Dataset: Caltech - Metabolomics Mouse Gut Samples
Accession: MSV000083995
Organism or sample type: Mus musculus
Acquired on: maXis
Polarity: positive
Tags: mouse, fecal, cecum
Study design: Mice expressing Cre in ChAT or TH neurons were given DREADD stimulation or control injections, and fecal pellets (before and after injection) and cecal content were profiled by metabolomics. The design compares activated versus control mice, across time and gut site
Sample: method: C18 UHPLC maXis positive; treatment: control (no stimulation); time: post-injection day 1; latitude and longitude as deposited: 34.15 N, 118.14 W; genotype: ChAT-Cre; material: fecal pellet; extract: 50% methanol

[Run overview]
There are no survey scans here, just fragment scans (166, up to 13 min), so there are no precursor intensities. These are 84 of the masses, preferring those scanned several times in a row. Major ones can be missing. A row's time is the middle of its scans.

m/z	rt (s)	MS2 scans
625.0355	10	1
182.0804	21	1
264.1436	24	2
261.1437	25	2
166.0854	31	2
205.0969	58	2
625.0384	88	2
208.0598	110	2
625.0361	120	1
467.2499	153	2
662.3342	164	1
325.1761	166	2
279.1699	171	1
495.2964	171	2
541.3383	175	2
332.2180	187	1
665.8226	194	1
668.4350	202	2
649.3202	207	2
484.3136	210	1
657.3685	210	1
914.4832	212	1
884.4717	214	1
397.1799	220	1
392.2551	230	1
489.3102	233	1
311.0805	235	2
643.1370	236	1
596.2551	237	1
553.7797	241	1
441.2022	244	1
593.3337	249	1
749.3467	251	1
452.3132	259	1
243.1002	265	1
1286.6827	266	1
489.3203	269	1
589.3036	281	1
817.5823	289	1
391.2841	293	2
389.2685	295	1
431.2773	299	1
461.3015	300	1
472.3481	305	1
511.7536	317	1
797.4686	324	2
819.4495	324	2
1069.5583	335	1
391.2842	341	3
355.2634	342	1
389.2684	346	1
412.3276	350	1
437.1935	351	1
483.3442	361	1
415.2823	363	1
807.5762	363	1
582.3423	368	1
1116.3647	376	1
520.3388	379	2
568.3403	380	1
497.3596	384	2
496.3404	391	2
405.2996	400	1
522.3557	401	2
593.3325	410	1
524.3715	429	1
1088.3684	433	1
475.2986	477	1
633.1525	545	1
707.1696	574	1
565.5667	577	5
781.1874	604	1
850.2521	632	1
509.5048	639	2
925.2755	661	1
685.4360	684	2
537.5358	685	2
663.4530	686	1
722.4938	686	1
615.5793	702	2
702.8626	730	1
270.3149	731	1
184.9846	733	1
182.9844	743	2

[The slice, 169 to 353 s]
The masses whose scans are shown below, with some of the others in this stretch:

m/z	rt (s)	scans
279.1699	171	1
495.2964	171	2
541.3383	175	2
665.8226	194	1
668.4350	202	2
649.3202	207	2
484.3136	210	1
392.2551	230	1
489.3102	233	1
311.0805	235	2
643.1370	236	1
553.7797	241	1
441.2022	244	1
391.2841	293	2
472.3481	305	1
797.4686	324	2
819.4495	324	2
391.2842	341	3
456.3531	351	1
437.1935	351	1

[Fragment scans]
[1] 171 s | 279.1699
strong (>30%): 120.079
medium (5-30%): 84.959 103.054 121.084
Tentatively 2-[[(2S)-2-amino-3-phenylpropanoyl]amino]hexanoic acid, CCCCC(NC(=O)C(N)Cc1ccccc1)C(=O)O or a related isomer (C15H22N2O3, [M+H]+).
Fragment ions: 103.054: C8H7+; 120.079: C8H10N+

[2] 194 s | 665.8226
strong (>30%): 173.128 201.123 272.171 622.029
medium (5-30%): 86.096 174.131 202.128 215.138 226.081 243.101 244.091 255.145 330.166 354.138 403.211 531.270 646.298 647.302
Low-mass fragments fit 86.096 C5H12N+. Often a marker: 86.096 (leucine or isoleucine immonium); isomers are possible.

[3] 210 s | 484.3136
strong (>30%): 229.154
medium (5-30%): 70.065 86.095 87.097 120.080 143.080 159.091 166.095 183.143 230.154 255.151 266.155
Best ion formula, uncertain: C23H42N5O6+.
Fragment ions: 70.065: C4H8N+; 86.095: C5H12N+; 120.080: C8H10N+; 143.080: C6H11N2O2+; 159.091: C10H11N2+; 229.154: C11H21N2O3+

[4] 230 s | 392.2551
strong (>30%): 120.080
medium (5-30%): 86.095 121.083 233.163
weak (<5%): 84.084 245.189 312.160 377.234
Tentatively Phe-Leu-Ile, CCC(C)C(NC(=O)C(CC(C)C)NC(=O)C(N)Cc1ccccc1)C(=O)O or a related isomer (C21H33N3O4, [M+H]+).
Fragment ions: 86.095: C5H12N+; 120.080: C8H10N+; 233.163: C14H21N2O+; 245.189: C17H25O+

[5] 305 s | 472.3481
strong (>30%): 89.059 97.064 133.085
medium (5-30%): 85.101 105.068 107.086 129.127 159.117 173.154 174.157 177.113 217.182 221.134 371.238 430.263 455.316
Best ion formula, uncertain: C22H50NO9+. The call may need more than this one scan.
Chance of each structure for C22H46O9 [M+NH4]+: CCCCCCOCCOCCOCCOCCOCCOCCOCCOCCO (10%); CCC(C)CCOCCOCCOCCOCCOCCOCCOCCOCCO (4%); something else (86%)
Fragment ions: 85.101: C6H13+; 89.059: C4H9O2+; 97.064: C6H9O+; 107.086: C8H11+; 129.127: C8H17O+; 133.085: C6H13O3+; 159.117: C12H15+

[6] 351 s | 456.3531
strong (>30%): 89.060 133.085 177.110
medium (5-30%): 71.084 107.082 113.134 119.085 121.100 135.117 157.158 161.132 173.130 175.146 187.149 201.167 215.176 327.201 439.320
Best ion formula, uncertain: C22H50NO8+. The call may need more than this one scan.
Chance of each structure for C22H46O8 [M+NH4]+: CCCCCCCCOCCOCCOCCOCCOCCOCCOCCO (20%); something else (80%)
Fragment ions: 71.084: C5H11+; 89.060: C4H9O2+; 119.085: C9H11+; 121.100: C9H13+; 133.085: C6H13O3+; 135.117: C10H15+; 157.158: C10H21O+; 161.132: C12H17+; 175.146: C13H19+; 177.110: C8H17O4+

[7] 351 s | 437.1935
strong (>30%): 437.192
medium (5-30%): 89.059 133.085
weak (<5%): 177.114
Best ion formula, uncertain: C24H30NaO6+.

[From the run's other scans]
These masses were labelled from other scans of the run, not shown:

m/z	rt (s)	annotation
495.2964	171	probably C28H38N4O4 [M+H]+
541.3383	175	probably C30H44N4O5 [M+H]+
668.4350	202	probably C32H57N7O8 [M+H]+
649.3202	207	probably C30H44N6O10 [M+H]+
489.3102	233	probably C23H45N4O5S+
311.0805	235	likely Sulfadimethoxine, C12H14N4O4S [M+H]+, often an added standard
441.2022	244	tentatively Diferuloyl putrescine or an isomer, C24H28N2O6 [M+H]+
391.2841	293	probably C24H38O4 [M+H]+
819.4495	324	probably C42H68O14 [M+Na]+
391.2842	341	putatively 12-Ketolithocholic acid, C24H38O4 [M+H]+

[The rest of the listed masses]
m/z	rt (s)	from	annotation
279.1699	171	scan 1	tentatively 2-[[(2S)-2-amino-3-phenylpropanoyl]amino]hexanoic acid or an isomer, C15H22N2O3 [M+H]+
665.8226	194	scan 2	unassigned
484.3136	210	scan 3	tentatively C23H42N5O6+
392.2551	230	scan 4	tentatively Phe-Leu-Ile or an isomer, C21H33N3O4 [M+H]+
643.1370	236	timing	probably [2M+Na]+ of the molecule that gives 311.0805 (likely Sulfadimethoxine), often an added standard
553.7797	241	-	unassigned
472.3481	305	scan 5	tentatively C22H50NO9+
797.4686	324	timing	probably [M+H]+ of the molecule that gives 819.4495 (C42H68O14)
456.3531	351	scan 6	tentatively C22H50NO8+
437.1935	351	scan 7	tentatively C24H30NaO6+

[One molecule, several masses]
- At 235 s, 2 masses probably come from one molecule, likely Sulfadimethoxine (C12H14N4O4S), often an added standard: 311.0805 [M+H]+ and 643.1370 [2M+Na]+.
- At 324 s, 2 masses probably come from one molecule, C42H68O14: 819.4495 [M+Na]+ and 797.4686 [M+H]+.